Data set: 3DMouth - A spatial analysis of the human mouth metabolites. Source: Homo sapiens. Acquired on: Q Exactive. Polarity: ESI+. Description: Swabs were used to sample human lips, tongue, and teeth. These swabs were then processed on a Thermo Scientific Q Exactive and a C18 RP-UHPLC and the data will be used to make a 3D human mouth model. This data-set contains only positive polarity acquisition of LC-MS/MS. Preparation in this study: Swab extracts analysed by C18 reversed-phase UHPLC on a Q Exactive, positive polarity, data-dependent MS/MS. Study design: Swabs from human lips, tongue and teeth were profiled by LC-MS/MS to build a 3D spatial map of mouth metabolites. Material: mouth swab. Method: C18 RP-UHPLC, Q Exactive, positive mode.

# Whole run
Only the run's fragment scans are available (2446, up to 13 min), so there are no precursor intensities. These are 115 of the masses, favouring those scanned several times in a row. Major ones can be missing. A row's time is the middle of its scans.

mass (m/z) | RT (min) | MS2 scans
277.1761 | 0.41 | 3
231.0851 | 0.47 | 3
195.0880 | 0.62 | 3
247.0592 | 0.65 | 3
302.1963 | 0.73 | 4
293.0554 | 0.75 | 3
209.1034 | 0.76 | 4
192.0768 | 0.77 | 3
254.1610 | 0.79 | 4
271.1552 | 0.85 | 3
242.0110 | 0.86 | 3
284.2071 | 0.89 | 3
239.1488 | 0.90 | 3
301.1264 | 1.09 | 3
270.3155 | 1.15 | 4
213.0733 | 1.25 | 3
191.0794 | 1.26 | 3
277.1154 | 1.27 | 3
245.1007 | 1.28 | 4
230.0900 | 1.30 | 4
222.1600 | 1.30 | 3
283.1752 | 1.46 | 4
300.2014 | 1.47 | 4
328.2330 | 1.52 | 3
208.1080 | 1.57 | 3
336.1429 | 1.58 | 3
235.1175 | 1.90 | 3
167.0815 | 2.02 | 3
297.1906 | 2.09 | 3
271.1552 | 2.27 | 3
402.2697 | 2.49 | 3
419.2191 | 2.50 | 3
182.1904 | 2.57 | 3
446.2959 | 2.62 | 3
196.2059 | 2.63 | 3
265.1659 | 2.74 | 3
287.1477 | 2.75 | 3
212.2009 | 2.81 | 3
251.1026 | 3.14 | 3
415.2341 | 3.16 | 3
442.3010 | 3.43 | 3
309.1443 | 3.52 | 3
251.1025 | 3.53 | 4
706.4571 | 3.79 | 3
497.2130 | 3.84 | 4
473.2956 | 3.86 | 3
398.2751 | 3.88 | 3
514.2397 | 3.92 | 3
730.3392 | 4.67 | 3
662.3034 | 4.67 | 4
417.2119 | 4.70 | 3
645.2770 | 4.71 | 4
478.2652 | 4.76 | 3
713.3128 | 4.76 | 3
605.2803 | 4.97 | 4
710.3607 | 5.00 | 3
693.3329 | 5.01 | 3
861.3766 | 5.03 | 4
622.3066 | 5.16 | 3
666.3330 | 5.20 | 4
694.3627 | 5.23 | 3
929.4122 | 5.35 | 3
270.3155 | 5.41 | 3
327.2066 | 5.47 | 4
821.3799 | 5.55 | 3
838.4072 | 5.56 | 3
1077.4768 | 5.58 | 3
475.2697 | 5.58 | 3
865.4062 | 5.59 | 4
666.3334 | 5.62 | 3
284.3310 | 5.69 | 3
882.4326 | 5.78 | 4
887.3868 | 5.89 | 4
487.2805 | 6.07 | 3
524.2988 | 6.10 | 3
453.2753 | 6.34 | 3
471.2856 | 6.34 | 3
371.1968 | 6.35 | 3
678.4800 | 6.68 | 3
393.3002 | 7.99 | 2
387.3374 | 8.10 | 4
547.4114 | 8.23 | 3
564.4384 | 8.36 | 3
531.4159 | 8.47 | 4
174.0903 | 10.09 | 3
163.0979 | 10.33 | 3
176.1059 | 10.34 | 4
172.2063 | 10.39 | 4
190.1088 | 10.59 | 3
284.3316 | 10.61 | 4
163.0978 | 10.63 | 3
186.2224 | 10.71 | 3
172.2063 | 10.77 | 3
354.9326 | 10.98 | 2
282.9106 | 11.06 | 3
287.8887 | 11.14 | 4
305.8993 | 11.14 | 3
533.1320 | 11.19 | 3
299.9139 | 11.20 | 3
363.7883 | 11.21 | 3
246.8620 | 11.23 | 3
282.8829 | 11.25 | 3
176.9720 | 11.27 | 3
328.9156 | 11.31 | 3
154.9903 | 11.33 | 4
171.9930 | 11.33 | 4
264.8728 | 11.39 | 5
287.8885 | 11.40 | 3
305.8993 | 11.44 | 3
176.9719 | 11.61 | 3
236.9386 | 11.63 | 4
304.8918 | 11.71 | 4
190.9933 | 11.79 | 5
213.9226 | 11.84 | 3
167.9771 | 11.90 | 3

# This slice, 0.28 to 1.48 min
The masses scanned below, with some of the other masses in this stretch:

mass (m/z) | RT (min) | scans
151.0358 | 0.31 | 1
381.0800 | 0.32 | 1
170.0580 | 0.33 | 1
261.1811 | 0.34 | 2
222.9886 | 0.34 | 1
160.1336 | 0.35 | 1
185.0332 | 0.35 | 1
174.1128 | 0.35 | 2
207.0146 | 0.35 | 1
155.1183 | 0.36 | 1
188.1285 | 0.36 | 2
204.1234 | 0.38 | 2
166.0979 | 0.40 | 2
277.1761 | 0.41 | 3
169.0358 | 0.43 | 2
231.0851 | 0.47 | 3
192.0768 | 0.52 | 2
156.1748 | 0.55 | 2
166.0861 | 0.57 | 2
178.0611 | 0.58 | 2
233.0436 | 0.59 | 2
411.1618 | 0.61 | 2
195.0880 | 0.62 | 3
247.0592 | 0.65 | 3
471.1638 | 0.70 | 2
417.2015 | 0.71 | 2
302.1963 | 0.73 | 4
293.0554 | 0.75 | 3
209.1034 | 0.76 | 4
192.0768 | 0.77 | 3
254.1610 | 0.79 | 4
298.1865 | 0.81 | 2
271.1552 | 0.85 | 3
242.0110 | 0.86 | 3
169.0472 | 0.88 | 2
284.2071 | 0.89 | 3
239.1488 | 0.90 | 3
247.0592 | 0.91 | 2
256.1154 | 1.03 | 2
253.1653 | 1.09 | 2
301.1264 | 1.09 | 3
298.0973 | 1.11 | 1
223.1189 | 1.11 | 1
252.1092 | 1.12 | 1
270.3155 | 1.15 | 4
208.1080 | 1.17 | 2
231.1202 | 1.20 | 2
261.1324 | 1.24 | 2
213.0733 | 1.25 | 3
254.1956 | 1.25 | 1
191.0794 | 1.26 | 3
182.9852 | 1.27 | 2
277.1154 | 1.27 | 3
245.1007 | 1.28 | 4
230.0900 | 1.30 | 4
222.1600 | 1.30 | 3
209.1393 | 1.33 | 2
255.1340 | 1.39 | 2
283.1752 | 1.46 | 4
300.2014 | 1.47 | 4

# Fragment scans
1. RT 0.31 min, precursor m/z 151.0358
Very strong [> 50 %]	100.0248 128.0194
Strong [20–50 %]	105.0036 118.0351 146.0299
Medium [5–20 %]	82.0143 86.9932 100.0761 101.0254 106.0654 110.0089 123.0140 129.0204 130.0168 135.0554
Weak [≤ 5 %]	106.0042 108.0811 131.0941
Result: Likely magnesium adduct ion: MgC5H7N2O2+.

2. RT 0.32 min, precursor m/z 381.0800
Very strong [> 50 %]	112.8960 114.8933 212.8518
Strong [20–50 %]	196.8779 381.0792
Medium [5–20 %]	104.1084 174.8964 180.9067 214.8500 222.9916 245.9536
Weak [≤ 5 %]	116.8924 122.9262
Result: Reads as inorganic or metal-containing ion.

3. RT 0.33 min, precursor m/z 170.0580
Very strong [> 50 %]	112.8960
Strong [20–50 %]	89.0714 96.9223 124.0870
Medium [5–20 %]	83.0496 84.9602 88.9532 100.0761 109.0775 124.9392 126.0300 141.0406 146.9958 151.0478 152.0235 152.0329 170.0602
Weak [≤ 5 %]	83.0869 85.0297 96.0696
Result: Tentative composition C9H9NNaO+. Another ion of the same compound would help confirm this. Some main peaks are unassigned, so the spectrum may be mixed.

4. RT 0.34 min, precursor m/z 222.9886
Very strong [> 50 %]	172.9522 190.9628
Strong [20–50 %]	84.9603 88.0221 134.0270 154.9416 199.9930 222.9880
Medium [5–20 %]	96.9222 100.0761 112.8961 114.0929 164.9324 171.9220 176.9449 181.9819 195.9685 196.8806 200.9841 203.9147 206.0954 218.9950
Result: Reads as inorganic or metal-containing ion.

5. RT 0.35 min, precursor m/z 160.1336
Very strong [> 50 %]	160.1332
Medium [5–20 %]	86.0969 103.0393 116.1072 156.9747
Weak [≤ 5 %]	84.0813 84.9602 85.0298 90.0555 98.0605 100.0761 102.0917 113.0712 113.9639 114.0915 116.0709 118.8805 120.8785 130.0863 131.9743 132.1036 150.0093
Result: Ion formula C8H18NO2+; adduct and structure open.
Fragment ions: 84.0813 C5H10N+ (C3H8O2 lost); 85.0298 C4H5O2+; 86.0969 C5H12N+ (C3H6O2 lost); 90.0555 C3H8NO2+ (C5H10 lost); 98.0605 C5H8NO+; 100.0761 C5H10NO+ (C3H8O lost); 102.0917 C5H12NO+ (C3H6O lost); 114.0915 C6H12NO+ (C2H6O lost); 116.0709 C5H10NO2+ (C3H8 lost); 116.1072 C6H14NO+ (C2H4O lost); 130.0863 C6H12NO2+ (C2H6 lost); 132.1036 C6H14NO2+ (C2H4 lost); 160.1332 C8H18NO2+ (precursor)

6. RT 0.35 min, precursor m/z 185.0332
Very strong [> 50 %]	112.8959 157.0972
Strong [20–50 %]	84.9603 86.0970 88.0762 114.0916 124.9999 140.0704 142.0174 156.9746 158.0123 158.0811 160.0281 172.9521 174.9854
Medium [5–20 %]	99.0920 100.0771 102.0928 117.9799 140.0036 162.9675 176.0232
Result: No formula scored well. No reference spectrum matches.

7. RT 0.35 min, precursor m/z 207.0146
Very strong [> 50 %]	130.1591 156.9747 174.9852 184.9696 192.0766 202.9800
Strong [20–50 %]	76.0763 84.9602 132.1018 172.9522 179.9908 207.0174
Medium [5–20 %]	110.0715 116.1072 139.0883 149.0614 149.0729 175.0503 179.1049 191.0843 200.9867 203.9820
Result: Reads as metal adduct ion.

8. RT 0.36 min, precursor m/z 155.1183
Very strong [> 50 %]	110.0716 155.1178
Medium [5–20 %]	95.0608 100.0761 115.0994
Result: Tentative composition C8H15N2O+.
Fragment ions: 95.0608 C5H7N2+ (C3H8O lost); 100.0761 C5H10NO+ (C3H5N lost); 155.1178 C8H15N2O+ (precursor)

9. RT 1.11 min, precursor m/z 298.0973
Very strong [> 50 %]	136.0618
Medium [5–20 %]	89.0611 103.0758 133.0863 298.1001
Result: [M+H]+ of C11H15N5O3S; best candidate, uncertain: 5'-methylthioadenosine, CSCC1OC(n2cnc3c(N)ncnc32)C(O)C1O. This scan alone may not settle the call.
Ranked candidates for C11H15N5O3S [M+H]+: 0.68 5'-methylthioadenosine, CSCC1OC(n2cnc3c(N)ncnc32)C(O)C1O; 0.32 not listed
Fragment ions: 103.0758 C5H11O2+ (C6H5N5OS lost); 136.0618 C5H6N5+ (C6H10O3S lost); 298.1001 C11H16N5O3S+ (precursor)

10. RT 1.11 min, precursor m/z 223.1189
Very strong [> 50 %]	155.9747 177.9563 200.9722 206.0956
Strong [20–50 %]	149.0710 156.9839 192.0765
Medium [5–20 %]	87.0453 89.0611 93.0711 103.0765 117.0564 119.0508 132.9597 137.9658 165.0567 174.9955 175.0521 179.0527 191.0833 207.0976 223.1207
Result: Ion formula C9H19O6+; adduct and structure open. This scan alone may not settle the call. Some main peaks are unassigned, so the spectrum may be mixed.

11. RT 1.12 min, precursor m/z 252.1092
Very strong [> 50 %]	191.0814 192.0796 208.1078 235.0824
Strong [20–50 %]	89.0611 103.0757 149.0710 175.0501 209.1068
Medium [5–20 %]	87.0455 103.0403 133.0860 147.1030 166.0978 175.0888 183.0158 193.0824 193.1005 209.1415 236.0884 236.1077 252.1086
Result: C10H14N5O3+; most likely C10H13N5O3 as [M+H]+. No structure assigned.
Fragment ions: 87.0455 C4H7O2+ (C6H7N5O lost); 89.0611 C4H9O2+ (C6H5N5O lost); 103.0403 C4H7O3+ (C6H7N5 lost); 103.0757 C5H11O2+ (C5H3N5O lost); 149.0710 C8H9N2O+ (C2H5N3O2 lost); 166.0978 C8H12N3O+ (C2H2N2O2 lost); 175.0501 C9H7N2O2+ (CH7N3O lost); 192.0796 C9H10N3O2+ (CH4N2O lost); 235.0824 C10H11N4O3+ (NH3 lost); 252.1086 C10H14N5O3+ (precursor)

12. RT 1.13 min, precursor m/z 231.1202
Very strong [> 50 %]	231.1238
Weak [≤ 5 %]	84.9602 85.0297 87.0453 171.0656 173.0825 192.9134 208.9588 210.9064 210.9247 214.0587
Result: Tentative composition C9H20NaO5+. This scan alone may not settle the call.

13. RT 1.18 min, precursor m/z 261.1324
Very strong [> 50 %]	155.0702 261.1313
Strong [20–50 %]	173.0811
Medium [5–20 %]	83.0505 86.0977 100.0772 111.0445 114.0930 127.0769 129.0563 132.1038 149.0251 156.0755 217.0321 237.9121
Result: Likely magnesium adduct ion: MgC12H19N3O2+.

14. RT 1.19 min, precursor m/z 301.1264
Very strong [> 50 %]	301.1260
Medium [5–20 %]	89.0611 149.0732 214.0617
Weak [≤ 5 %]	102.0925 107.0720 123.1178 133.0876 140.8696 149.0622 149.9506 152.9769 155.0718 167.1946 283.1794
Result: C13H18N4NaO3+; most likely C13H18N4O3 as [M+Na]+. No structure assigned. Another ion of the same compound would help confirm this.
Fragment ions: 102.0925 C5H12NO+ (C8H6N3NaO2 lost); 107.0720 C4H11O3+ (C9H7N4Na lost); 123.1178 C9H15+ (C4H3N4NaO3 lost); 149.0732 C8H9N2O+ (C5H9N2NaO2 lost); 301.1260 C13H18N4NaO3+ (precursor)

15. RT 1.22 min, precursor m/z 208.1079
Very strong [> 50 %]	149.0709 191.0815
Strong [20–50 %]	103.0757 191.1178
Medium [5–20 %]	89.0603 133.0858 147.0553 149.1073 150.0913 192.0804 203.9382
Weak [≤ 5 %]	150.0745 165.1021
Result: Tentative composition C10H14N3O2+.
Fragment ions: 103.0757 C5H11O2+ (C5H3N3 lost); 147.0553 C8H7N2O+ (C2H7NO lost); 149.0709 C8H9N2O+ (C2H5NO lost); 149.1073 C9H13N2+ (CHNO2 lost); 150.0913 C9H12NO+ (CH2N2O lost); 165.1021 C9H13N2O+ (HNCO lost); 191.0815 C10H11N2O2+ (NH3 lost)

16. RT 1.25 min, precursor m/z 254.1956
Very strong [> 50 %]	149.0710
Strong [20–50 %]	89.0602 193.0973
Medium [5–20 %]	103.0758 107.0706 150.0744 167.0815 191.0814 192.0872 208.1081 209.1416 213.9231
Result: Tentative composition C11H28NO5+. This scan alone may not settle the call. Some main peaks are unassigned, so the spectrum may be mixed.

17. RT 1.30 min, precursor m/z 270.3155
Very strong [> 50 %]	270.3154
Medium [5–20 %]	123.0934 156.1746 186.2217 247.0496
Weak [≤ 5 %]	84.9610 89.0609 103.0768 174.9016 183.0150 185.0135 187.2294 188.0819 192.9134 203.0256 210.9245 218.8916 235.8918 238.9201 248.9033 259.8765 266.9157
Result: Tentative composition C18H40N+. This scan alone may not settle the call.

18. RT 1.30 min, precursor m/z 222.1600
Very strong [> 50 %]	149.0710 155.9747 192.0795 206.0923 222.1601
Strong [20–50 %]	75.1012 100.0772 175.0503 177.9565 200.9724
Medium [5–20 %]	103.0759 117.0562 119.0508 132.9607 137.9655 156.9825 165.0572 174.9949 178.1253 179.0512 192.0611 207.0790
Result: C12H20N3O+; most likely C12H19N3O as [M+H]+. No structure assigned. Some main peaks are unassigned, so the spectrum may be mixed.

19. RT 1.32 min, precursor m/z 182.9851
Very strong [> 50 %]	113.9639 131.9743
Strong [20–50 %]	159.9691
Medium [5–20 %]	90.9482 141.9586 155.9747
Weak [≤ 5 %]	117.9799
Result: Reads as inorganic or metal-containing ion.

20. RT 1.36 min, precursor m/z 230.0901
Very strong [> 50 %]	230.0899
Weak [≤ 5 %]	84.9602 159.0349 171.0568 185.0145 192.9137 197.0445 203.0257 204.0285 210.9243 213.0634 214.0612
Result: Ion formula C10H13N3NaO2+; adduct and structure open. Another ion of the same compound would help confirm this.

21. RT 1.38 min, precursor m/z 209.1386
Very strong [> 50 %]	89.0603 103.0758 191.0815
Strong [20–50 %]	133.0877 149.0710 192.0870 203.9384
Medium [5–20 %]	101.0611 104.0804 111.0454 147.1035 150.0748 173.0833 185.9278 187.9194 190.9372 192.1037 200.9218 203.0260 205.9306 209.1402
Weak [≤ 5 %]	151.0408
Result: [M+H]+ of C9H20O5; a weak lead is COCCOCCOCCOCCO or something close to it. Some main peaks are unassigned, so the spectrum may be mixed.

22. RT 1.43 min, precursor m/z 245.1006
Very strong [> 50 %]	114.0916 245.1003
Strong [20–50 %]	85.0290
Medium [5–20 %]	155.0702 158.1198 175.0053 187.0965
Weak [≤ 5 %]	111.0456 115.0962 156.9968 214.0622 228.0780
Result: Tentative composition C10H14N4NaO2+. This scan alone may not settle the call.
Fragment ions: 85.0290 C4H5O2+ (C6H9N4Na lost); 111.0456 C6H7O2+ (C4H7N4Na lost); 114.0916 C6H12NO+ (C4H2N3NaO lost); 245.1003 C10H14N4NaO2+ (precursor)

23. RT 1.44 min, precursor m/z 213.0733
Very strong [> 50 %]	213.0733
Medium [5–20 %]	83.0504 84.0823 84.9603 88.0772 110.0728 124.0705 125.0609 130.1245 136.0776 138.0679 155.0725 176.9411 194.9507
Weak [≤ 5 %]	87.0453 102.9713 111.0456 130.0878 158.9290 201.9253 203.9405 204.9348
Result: By mass alone: 87.0453 C4H7O2+. No formula scored well. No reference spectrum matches.

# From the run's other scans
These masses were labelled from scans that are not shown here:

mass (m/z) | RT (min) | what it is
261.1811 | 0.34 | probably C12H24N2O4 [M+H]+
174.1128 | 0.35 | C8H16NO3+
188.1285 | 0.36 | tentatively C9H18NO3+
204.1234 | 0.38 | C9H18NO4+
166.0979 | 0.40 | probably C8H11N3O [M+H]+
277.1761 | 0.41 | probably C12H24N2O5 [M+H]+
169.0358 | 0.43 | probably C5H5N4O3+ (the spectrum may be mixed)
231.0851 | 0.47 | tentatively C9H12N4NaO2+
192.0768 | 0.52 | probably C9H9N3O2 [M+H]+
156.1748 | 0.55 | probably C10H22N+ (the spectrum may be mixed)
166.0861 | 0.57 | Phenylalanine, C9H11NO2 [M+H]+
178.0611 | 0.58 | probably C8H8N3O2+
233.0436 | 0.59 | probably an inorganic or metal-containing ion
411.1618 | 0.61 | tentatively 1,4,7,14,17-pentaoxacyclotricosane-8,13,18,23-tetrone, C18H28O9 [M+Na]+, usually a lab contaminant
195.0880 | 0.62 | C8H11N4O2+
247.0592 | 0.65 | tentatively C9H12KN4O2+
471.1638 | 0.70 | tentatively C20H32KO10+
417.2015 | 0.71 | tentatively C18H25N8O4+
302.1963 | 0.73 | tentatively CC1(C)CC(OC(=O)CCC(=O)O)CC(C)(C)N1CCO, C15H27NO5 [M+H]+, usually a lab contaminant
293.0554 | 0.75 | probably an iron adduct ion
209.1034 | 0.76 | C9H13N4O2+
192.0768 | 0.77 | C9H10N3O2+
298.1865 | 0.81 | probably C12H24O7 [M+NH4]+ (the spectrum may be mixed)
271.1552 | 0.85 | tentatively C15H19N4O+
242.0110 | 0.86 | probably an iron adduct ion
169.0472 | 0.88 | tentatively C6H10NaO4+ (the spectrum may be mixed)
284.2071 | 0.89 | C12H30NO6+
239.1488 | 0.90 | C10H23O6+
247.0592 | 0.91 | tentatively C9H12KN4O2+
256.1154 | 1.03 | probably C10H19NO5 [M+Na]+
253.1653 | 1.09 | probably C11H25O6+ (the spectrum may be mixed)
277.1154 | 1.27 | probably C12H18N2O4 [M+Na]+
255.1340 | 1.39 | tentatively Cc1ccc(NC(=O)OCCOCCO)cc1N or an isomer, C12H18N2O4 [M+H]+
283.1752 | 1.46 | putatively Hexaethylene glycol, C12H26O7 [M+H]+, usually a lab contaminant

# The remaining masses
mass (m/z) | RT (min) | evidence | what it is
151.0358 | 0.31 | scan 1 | probably a magnesium adduct ion
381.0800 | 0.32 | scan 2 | probably an inorganic or metal-containing ion
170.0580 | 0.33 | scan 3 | tentatively C9H9NNaO+ (the spectrum may be mixed)
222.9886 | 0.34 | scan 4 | probably an inorganic or metal-containing ion
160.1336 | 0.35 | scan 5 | C8H18NO2+
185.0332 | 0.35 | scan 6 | unknown
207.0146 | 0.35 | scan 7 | probably a metal adduct ion
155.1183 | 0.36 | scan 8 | tentatively C8H15N2O+
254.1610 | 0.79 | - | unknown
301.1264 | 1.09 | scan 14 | probably C13H18N4O3 [M+Na]+
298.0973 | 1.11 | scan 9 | tentatively 5'-methylthioadenosine, C11H15N5O3S [M+H]+
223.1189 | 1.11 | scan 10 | probably C9H19O6+ (the spectrum may be mixed)
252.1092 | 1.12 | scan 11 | probably C10H13N5O3 [M+H]+
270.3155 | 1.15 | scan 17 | tentatively C18H40N+
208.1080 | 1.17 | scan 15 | tentatively C10H14N3O2+
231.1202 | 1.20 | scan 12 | tentatively C9H20NaO5+
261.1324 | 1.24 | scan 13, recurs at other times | probably a magnesium adduct ion (perhaps background, or a peak's tail)
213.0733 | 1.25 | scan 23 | unknown
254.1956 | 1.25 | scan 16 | tentatively C11H28NO5+ (the spectrum may be mixed)
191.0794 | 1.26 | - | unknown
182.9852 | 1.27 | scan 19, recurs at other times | probably an inorganic or metal-containing ion (perhaps background, or a peak's tail)
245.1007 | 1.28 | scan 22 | tentatively C10H14N4NaO2+
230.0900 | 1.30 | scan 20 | probably C10H13N3NaO2+
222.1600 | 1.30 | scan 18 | probably C12H19N3O [M+H]+ (the spectrum may be mixed)
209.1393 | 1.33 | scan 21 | tentatively COCCOCCOCCOCCO or an isomer, C9H20O5 [M+H]+ (the spectrum may be mixed), usually a lab contaminant
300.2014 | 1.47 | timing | probably [M+NH4]+ of the molecule that gives 283.1752 (putatively Hexaethylene glycol), usually a lab contaminant

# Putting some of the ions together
- At 1.46 min, 2 masses probably come from one molecule, putatively Hexaethylene glycol (C12H26O7), usually a lab contaminant: 283.1752 [M+H]+ and 300.2014 [M+NH4]+.